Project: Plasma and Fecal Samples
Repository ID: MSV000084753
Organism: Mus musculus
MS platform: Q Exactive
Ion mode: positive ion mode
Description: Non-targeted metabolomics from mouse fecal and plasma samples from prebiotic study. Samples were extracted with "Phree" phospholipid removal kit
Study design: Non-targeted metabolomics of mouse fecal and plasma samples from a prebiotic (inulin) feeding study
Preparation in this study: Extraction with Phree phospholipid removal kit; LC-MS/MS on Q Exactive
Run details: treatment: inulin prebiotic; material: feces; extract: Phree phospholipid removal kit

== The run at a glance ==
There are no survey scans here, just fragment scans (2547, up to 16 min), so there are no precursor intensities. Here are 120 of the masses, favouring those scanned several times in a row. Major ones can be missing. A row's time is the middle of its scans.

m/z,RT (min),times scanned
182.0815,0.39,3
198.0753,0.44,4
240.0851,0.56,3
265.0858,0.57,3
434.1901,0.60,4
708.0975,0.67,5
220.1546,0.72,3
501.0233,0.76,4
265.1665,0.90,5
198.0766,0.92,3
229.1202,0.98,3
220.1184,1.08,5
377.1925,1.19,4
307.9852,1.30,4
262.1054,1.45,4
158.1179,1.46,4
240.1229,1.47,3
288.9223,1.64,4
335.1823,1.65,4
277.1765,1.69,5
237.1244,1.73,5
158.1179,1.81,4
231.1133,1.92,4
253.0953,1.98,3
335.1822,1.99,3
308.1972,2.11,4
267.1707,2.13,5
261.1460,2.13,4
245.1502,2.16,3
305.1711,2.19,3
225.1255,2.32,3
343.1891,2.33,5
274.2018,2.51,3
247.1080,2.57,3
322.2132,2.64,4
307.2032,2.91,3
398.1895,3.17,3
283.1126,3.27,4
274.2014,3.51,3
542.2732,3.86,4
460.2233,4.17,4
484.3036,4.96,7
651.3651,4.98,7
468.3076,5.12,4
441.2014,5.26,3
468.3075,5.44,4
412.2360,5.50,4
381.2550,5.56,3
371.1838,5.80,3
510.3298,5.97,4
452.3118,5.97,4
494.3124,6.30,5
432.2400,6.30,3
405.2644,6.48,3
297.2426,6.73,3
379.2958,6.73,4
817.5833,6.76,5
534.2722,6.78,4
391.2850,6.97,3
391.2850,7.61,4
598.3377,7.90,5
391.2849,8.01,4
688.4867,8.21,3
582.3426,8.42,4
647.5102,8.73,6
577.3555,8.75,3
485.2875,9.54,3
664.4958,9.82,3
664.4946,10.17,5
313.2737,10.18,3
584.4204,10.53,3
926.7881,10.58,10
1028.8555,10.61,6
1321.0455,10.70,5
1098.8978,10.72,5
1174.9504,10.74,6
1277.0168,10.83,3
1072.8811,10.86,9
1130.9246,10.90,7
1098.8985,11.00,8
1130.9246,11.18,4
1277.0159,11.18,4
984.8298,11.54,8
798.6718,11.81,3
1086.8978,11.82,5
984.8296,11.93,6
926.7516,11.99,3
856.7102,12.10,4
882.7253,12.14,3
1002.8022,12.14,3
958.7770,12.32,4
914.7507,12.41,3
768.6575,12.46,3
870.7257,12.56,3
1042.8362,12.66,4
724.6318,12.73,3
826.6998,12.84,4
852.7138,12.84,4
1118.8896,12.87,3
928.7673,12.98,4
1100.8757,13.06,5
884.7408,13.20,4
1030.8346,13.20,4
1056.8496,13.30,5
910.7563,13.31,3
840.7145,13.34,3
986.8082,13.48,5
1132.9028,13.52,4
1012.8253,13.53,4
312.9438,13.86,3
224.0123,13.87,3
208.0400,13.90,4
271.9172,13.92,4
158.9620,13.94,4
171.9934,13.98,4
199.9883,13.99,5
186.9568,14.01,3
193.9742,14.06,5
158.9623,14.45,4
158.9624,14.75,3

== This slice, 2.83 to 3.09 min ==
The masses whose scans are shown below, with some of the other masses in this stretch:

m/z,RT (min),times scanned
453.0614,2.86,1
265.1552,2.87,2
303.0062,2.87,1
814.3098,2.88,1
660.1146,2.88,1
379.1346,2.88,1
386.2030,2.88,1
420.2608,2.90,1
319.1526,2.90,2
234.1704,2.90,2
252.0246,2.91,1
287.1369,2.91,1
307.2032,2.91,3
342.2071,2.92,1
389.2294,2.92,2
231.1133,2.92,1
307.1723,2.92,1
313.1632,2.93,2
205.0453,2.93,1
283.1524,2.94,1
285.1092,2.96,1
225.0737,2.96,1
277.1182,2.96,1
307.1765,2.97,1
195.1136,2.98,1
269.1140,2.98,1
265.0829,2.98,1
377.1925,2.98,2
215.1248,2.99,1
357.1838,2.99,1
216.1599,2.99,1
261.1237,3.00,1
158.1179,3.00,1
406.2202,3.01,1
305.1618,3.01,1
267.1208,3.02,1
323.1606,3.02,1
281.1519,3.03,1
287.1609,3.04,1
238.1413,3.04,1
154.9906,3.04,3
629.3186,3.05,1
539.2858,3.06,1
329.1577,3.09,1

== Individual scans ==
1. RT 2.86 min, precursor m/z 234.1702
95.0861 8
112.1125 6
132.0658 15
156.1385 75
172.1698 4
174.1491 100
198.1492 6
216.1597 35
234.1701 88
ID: Ion C11H24NO4+, likely [M+H]+ of C11H23NO4; structure open. Confidence 0.98.
Peak assignments: 95.0861 = C7H11+; 112.1125 = C7H14N+ (loss of C4H10O4); 132.0658 = C5H10NO3+ (loss of C6H14O); 156.1385 = C9H18NO+ (loss of C2H6O3); 172.1698 = C10H22NO+ (loss of CH2O3); 174.1491 = C9H20NO2+ (loss of C2H4O2); 198.1492 = C11H20NO2+ (loss of 2 H2O); 216.1597 = C11H22NO3+ (loss of H2O); 234.1701 = precursor
Chance of each structure for C11H23NO4 [M+H]+: CCCCCC(O)C(CC(=O)O)NCCO (in silico): 0.10; other: 0.90

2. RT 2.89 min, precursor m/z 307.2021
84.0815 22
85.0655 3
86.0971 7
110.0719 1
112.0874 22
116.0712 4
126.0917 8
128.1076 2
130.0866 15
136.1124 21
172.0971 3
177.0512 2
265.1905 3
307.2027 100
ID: Ion C17H27N2O3+, likely [M+H]+ of C17H26N2O3; structure open. Confidence 0.97.
Peak assignments: 84.0815 = C5H10N+; 85.0655 = C5H9O+; 86.0971 = C5H12N+; 116.0712 = C5H10NO2+ (loss of C12H17NO); 126.0917 = C7H12NO+ (loss of C10H15NO2); 128.1076 = C7H14NO+ (loss of C10H13NO2); 130.0866 = C6H12NO2+ (loss of C11H15NO); 136.1124 = C9H14N+ (loss of C8H13NO3); 172.0971 = C8H14NO3+ (loss of C9H13N); 265.1905 = C15H25N2O2+ (loss of C2H2O); 307.2027 = precursor
Chance of each structure for C17H26N2O3 [M+H]+: CC(=O)NC(CCCCNCCCc1ccccc1)C(=O)O (in silico): 0.19; other: 0.81

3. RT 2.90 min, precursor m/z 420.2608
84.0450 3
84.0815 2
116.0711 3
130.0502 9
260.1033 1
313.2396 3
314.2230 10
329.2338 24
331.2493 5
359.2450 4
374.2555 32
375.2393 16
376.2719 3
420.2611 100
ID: Mass differences fit CH3NO to 375.2393, CH2O2 to 374.2555. Candidate ion formulas, none certain: C20H38NO8+ 0.62. Assuming C20H38NO8+: assigned ions: 376.2719 C19H38NO6+, 375.2393 C19H35O7+, 374.2555 C19H36NO6+, 359.2450 C19H35O6+, 331.2493 C18H35O5+, 329.2338 C18H33O5+, 313.2396 C18H33O4+, 130.0502 C5H8NO3+, 116.0711 C5H10NO2+, 84.0815 C5H10N+, 84.0450 C4H6NO+.

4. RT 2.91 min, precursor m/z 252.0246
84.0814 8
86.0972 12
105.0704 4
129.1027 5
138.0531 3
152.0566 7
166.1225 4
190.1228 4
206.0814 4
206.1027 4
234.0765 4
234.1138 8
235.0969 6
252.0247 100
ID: No annotation.

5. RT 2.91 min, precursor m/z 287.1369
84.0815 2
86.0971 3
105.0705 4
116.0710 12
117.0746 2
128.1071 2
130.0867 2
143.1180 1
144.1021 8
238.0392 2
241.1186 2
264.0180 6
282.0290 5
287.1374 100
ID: [M+Na]+ of C14H20N2O3; best candidate, uncertain: Vorinostat, O=C(CCCCCCC(=O)Nc1ccccc1)NO. Confidence 0.58.
Peak assignments: 84.0815 = C5H10N+; 86.0971 = C5H12N+; 105.0705 = C8H9+ (loss of C6H11N2NaO3); 116.0710 = C5H10NO2+ (loss of C9H10NNaO); 128.1071 = C7H14NO+ (loss of C7H6NNaO2); 130.0867 = C6H12NO2+ (loss of C8H8NNaO); 143.1180 = C7H15N2O+ (loss of C7H5NaO2); 144.1021 = C7H14NO2+ (loss of C7H6NNaO); 287.1374 = precursor
Chance of each structure for C14H20N2O3 [M+Na]+: Vorinostat, O=C(CCCCCCC(=O)Nc1ccccc1)NO: 0.58; Propacetamol, CCN(CC)CC(=O)Oc1ccc(NC(C)=O)cc1: 0.11; other: 0.31

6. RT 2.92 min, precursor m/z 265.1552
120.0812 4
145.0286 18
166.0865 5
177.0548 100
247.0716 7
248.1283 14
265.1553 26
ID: Elutes with scan 5, and the two masses fit one molecule, C14H20N2O3, as [M+Na]+ there and [M+H]+ here. From this scan alone: Best structure, with high confidence: Feruloylputrescine, COc1cc(C=CC(=O)NCCCCN)ccc1O (C14H20N2O3, [M+H]+). Confidence 0.91. Likely class: Cinnamic acids and derivatives.
Peak assignments: 120.0812 = C8H10N+ (loss of C6H11NO3); 145.0286 = C9H5O2+; 166.0865 = C9H12NO2+ (loss of C5H9NO); 177.0548 = C10H9O3+ feruloyl acylium; 248.1283 = C14H18NO3+ (loss of NH3); 265.1553 = precursor
Chance of each structure for C14H20N2O3 [M+H]+: Feruloylputrescine, COc1cc(C=CC(=O)NCCCCN)ccc1O: 0.91; other: 0.09

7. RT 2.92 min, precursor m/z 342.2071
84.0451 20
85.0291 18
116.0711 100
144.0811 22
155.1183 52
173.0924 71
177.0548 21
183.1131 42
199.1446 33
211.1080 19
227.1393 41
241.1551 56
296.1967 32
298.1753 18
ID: Fragments with one fitting formula: 155.1183 C8H15N2O+, 144.0811 C10H10N+, 116.0711 C5H10NO2+, 85.0291 C4H5O2+, 84.0451 C4H6NO+.

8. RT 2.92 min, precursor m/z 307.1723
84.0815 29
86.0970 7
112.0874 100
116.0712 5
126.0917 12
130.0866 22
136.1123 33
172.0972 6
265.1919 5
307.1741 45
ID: Fragments with one fitting formula: 136.1123 C9H14N+, 86.0970 C5H12N+, 84.0815 C5H10N+.

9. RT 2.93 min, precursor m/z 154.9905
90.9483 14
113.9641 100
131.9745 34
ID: Reads as iron adduct ion (FeC4H7N2O+). Confidence 0.92.

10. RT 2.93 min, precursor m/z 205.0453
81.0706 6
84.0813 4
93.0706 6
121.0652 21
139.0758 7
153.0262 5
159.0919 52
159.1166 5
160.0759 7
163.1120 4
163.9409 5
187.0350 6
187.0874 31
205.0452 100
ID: Mass differences fit H2O to 187.0350.

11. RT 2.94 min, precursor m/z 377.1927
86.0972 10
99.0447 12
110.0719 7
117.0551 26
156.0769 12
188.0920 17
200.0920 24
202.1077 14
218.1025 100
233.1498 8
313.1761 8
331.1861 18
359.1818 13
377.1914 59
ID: Ion C16H29N2O8+, likely [M+H]+ of C16H28N2O8; structure open. Confidence 0.96. Likely class: Carboxylic acids and derivatives.
Peak assignments: 86.0972 = C5H12N+; 99.0447 = C5H7O2+; 117.0551 = C5H9O3+; 188.0920 = C8H14NO4+ (loss of C8H15NO4); 200.0920 = C9H14NO4+ (loss of C7H15NO4); 202.1077 = C9H16NO4+ (loss of C7H13NO4); 218.1025 = C9H16NO5+ (loss of C7H13NO3); 233.1498 = C10H21N2O4+ (loss of C6H8O4); 313.1761 = C15H25N2O5+ (loss of CH2O2 + H2O); 331.1861 = C15H27N2O6+ (loss of CH2O2); 359.1818 = C16H27N2O7+ (loss of H2O); 377.1914 = precursor

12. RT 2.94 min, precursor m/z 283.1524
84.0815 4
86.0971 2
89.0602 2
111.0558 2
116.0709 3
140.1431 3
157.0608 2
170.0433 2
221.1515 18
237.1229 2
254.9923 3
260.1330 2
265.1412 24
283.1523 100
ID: Mass differences fit H2O to 265.1412. Candidate ion formulas, none certain: C11H19N6O3+ 0.56. The first would be C11H18N6O3 as [M+H]+. Assuming C11H19N6O3+: assigned ions: 265.1412 C11H17N6O2+, 221.1515 C10H17N6+, 157.0608 C6H9N2O3+, 116.0709 C5H10NO2+, 111.0558 C5H7N2O+, 86.0971 C5H12N+, 84.0815 C5H10N+.

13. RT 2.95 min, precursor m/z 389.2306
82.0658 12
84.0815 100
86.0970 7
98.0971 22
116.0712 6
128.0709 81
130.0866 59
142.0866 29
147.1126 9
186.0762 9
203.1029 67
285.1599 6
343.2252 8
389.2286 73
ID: Ion C18H33N2O7+, likely [M+H]+ of C18H32N2O7; structure open. Confidence 0.95. Likely class: Carboxylic acids and derivatives.
Peak assignments: 82.0658 = C5H8N+; 84.0815 = C5H10N+; 86.0970 = C5H12N+; 98.0971 = C6H12N+; 116.0712 = C5H10NO2+; 128.0709 = C6H10NO2+; 130.0866 = C6H12NO2+; 142.0866 = C7H12NO2+; 147.1126 = C6H15N2O2+; 186.0762 = C8H12NO4+; 203.1029 = C8H15N2O4+ (loss of C10H18O3); 285.1599 = C17H21N2O2+; 343.2252 = C17H31N2O5+ (loss of CH2O2); 389.2286 = precursor

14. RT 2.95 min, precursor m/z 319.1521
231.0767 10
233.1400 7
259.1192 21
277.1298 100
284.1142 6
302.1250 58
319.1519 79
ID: Ion formula probably C14H19N6O3+. Confidence 0.77.
Peak assignments: 231.0767 = C12H11N2O3+ (loss of C2H8N4); 233.1400 = C12H17N4O+ (loss of C2H2N2O2); 259.1192 = C13H15N4O2+ (loss of CH4N2O); 277.1298 = C13H17N4O3+ (loss of CH2N2); 284.1142 = C14H14N5O2+ (loss of H2O + NH3); 302.1250 = C14H16N5O3+ (loss of NH3); 319.1519 = precursor

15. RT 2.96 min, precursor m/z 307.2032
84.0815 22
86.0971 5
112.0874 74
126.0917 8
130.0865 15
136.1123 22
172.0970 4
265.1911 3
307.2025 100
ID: Ion C17H27N2O3+, likely [M+H]+ of C17H26N2O3; structure open.

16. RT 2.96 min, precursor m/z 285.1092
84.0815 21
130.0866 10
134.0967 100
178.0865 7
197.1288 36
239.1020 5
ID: Candidate ion formulas, none certain: C12H17N2O6+ 0.66. The first would be C12H16N2O6 as [M+H]+. Assuming C12H17N2O6+: fragment formulas: 197.1288 C10H17N2O2+, 178.0865 C10H12NO2+, 134.0967 C9H12N+, 130.0866 C6H12NO2+, 84.0815 C5H10N+.

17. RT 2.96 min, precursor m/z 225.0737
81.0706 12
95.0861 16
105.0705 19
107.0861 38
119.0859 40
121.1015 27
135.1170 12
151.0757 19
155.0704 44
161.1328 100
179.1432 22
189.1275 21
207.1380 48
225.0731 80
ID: Ion formula probably C9H14NaO5+. The call may need more than this one scan. Confidence 0.68.
Peak assignments: 81.0706 = C6H9+ (loss of C3H5NaO5); 95.0861 = C7H11+ (loss of C2H3NaO5); 105.0705 = C8H9+; 107.0861 = C8H11+ (loss of CH3NaO5); 151.0757 = C9H11O2+; 155.0704 = C8H11O3+ (loss of CH3NaO2); 225.0731 = precursor

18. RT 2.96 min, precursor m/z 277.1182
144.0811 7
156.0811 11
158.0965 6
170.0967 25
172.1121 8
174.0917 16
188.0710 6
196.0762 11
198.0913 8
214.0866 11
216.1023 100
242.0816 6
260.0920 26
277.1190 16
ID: Composition C14H17N2O4+; not identified further. Confidence 1.00.
Peak assignments: 144.0811 = C10H10N+ (loss of C4H7NO4); 156.0811 = C11H10N+ (loss of C3H7NO4); 158.0965 = C11H12N+ (loss of C3H5NO4); 170.0967 = C12H12N+ (loss of C2H5NO4); 172.1121 = C12H14N+ (loss of C2H3NO4); 174.0917 = C11H12NO+ (loss of C3H5NO3); 188.0710 = C11H10NO2+ (loss of C3H7NO2); 196.0762 = C13H10NO+; 198.0913 = C13H12NO+ (loss of CH5NO3); 214.0866 = C13H12NO2+ (loss of CH5NO2); 216.1023 = C13H14NO2+ (loss of CH3NO2); 242.0816 = C14H12NO3+ (loss of H2O + NH3); 260.0920 = C14H14NO4+ (loss of NH3); 277.1190 = precursor
Chance of each structure for C14H16N2O4 [M+H]+: O=C(O)CC(NCCc1c[nH]c2ccccc12)C(=O)O: 0.10; other: 0.90

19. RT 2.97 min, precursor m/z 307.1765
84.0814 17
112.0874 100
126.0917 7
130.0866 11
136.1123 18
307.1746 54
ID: Candidate ion formulas, none certain: C15H23N4O3+ 0.77. The first would be C15H22N4O3 as [M+H]+. Assuming C15H23N4O3+: assigned product ions: 136.1123 C9H14N+, 130.0866 C6H12NO2+, 126.0917 C7H12NO+, 112.0874 C5H10N3+, 84.0814 C5H10N+.

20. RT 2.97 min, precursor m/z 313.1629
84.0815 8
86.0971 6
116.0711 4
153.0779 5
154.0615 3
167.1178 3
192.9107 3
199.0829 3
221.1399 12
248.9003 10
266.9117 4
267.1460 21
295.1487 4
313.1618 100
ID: Fragments with one fitting formula: 154.0615 C6H8N3O2+, 116.0711 C5H10NO2+, 86.0971 C5H12N+, 84.0815 C5H10N+.

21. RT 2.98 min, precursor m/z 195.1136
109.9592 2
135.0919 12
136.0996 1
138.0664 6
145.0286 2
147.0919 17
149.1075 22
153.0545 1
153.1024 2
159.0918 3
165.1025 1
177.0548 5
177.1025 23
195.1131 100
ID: Ion C10H15N2O2+, likely [M+H]+ of C10H14N2O2; structure open. Confidence 0.93. Likely class: Diazines.
Peak assignments: 135.0919 = C8H11N2+ (loss of C2H4O2); 147.0919 = C9H11N2+ (loss of CH4O2); 149.1075 = C9H13N2+ (loss of CH2O2); 153.1024 = C8H13N2O+ (loss of C2H2O); 159.0918 = C10H11N2+ (loss of 2 H2O); 165.1025 = C9H13N2O+ (loss of CH2O); 177.1025 = C10H13N2O+ (loss of H2O); 195.1131 = precursor
Chance of each structure for C10H14N2O2 [M+H]+: 4-(5,6-dimethylpyrazin-2-yl)but-3-ene-1,2-diol, Cc1ncc(C=CC(O)CO)nc1C: 0.07; Cc1cnc(C=CC(O)CO)c(C)n1 (in silico): 0.04; other: 0.89

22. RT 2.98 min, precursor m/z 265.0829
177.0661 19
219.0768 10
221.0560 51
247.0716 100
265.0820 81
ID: Ion formula probably C12H13N2O5+. Confidence 0.64.
Peak assignments: 177.0661 = C9H9N2O2+ (loss of C3H4O3); 219.0768 = C11H11N2O3+ (loss of CH2O2); 221.0560 = C10H9N2O4+ (loss of C2H4O); 247.0716 = C12H11N2O4+ (loss of H2O); 265.0820 = precursor

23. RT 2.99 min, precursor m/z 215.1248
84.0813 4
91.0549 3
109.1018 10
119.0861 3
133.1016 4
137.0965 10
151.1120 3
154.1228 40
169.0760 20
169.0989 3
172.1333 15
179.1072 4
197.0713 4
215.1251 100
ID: Unknown.

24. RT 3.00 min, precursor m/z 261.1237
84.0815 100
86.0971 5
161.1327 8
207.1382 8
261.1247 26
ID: Composition C14H17N2O3+; not identified further. Confidence 0.94.
Peak assignments: 84.0815 = C5H10N+ (loss of C9H7NO3); 86.0971 = C5H12N+ (loss of C9H5NO3); 161.1327 = C12H17+ (loss of C2N2O3); 261.1247 = precursor

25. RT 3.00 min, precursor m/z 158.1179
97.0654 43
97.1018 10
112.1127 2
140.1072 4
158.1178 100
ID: Composition C8H16NO2+; not identified further. Confidence 1.00.
Peak assignments: 97.0654 = C6H9O+ (loss of C2H7NO); 97.1018 = C7H13+ (loss of CH3NO2); 112.1127 = C7H14N+ (loss of CH2O2); 140.1072 = C8H14NO+ (loss of H2O); 158.1178 = precursor

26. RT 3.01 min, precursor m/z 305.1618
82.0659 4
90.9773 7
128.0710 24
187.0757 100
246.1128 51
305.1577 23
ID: Candidate ion formulas, none certain: C15H21N4O3+ 0.64. The first would be C15H20N4O3 as [M+H]+. Assuming C15H21N4O3+: assigned ions: 246.1128 C14H16NO3+, 187.0757 C12H11O2+, 128.0710 C6H10NO2+, 82.0659 C5H8N+.

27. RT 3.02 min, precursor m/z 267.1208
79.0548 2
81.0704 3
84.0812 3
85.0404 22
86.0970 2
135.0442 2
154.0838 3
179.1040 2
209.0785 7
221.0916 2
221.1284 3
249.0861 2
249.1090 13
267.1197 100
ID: Candidate ion formulas, none certain: C10H15N6O3+ 0.67. The first would be C10H14N6O3 as [M+H]+. Assuming C10H15N6O3+: fragment formulas: 249.1090 C10H13N6O2+, 209.0785 C7H9N6O2+, 179.1040 C7H11N6+, 86.0970 C5H12N+, 85.0404 C3H5N2O+, 84.0812 C5H10N+, 81.0704 C6H9+, 79.0548 C6H7+.

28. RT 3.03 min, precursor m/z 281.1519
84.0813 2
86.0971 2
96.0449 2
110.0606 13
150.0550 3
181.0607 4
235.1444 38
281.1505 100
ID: Fragments with one fitting formula: 110.0606 C6H8NO+, 84.0813 C5H10N+.

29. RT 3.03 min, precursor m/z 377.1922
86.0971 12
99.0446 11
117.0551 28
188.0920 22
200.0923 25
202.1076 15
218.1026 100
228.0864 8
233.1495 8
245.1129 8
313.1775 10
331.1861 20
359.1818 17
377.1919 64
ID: Ion C16H29N2O8+, likely [M+H]+ of C16H28N2O8; structure open. Confidence 0.97. Likely class: Carboxylic acids and derivatives.
Peak assignments: 86.0971 = C5H12N+; 99.0446 = C5H7O2+; 117.0551 = C5H9O3+; 188.0920 = C8H14NO4+ (loss of C8H15NO4); 200.0923 = C9H14NO4+ (loss of C7H15NO4); 202.1076 = C9H16NO4+ (loss of C7H13NO4); 218.1026 = C9H16NO5+ (loss of C7H13NO3); 228.0864 = C10H14NO5+ (loss of C6H15NO3); 233.1495 = C10H21N2O4+ (loss of C6H8O4); 245.1129 = C10H17N2O5+ (loss of C6H12O3); 313.1775 = C15H25N2O5+ (loss of CH2O2 + H2O); 331.1861 = C15H27N2O6+ (loss of CH2O2); 359.1818 = C16H27N2O7+ (loss of H2O); 377.1919 = precursor

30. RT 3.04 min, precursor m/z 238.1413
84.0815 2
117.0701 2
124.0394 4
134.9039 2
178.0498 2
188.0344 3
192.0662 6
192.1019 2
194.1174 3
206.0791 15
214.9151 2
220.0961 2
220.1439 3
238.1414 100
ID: Composition C11H21NNaO3+; not identified further. Another ion of the same compound would help confirm this.

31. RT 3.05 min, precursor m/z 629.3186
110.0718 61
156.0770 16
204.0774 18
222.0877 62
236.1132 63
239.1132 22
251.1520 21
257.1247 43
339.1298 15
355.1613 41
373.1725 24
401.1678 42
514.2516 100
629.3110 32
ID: Fragments with one fitting formula: 156.0770 C6H10N3O2+.

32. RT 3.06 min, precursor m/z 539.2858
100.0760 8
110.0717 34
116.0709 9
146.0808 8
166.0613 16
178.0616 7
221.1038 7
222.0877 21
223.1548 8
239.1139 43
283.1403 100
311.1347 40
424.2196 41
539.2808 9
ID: Ion formula probably C24H39N6O8+. Confidence 0.59.
Peak assignments: 100.0760 = C5H10NO+; 110.0717 = C5H8N3+; 116.0709 = C5H10NO2+; 146.0808 = C6H12NO3+; 166.0613 = C7H8N3O2+; 178.0616 = C8H8N3O2+; 221.1038 = C10H13N4O2+; 222.0877 = C10H12N3O3+; 311.1347 = C13H19N4O5+; 424.2196 = C19H30N5O6+ (loss of C5H9NO2); 539.2808 = precursor

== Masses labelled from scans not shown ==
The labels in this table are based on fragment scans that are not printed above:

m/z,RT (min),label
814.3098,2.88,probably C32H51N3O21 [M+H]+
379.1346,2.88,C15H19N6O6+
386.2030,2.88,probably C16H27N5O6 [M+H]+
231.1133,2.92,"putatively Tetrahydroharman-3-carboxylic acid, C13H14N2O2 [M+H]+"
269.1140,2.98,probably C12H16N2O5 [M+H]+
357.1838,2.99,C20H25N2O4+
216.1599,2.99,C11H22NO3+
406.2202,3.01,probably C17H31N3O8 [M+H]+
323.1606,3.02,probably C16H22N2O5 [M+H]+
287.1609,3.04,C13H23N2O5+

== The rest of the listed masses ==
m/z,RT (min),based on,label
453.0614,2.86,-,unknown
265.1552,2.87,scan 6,"Feruloylputrescine, C14H20N2O3 [M+H]+"
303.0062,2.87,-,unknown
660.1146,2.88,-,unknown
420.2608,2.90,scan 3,unknown
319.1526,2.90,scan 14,tentatively C14H19N6O3+
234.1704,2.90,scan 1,probably C11H23NO4 [M+H]+
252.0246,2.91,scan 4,unknown
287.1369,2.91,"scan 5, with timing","tentatively Vorinostat, C14H20N2O3 [M+Na]+, though it may just be [M+Na]+ of the molecule that gives 265.1552 (Feruloylputrescine)"
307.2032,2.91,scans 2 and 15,probably C17H26N2O3 [M+H]+
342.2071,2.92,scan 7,unknown
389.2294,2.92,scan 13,probably C18H32N2O7 [M+H]+
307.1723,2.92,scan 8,unknown
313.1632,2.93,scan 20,unknown
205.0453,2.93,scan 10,unknown
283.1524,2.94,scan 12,unknown
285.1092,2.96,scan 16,unknown
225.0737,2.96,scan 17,tentatively C9H14NaO5+
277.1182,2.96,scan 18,C14H17N2O4+
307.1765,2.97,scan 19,unknown
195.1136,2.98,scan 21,probably C10H14N2O2 [M+H]+
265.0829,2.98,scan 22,tentatively C12H13N2O5+
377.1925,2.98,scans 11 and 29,probably C16H28N2O8 [M+H]+
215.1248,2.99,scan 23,unknown
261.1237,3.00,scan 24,C14H17N2O3+
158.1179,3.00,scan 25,C8H16NO2+
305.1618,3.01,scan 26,unknown
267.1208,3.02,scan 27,unknown
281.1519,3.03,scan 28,unknown
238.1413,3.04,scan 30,probably C11H21NNaO3+
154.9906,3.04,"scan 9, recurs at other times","probably an iron adduct ion (perhaps background, or a peak's tail)"
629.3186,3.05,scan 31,unknown
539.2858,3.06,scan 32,tentatively C24H39N6O8+
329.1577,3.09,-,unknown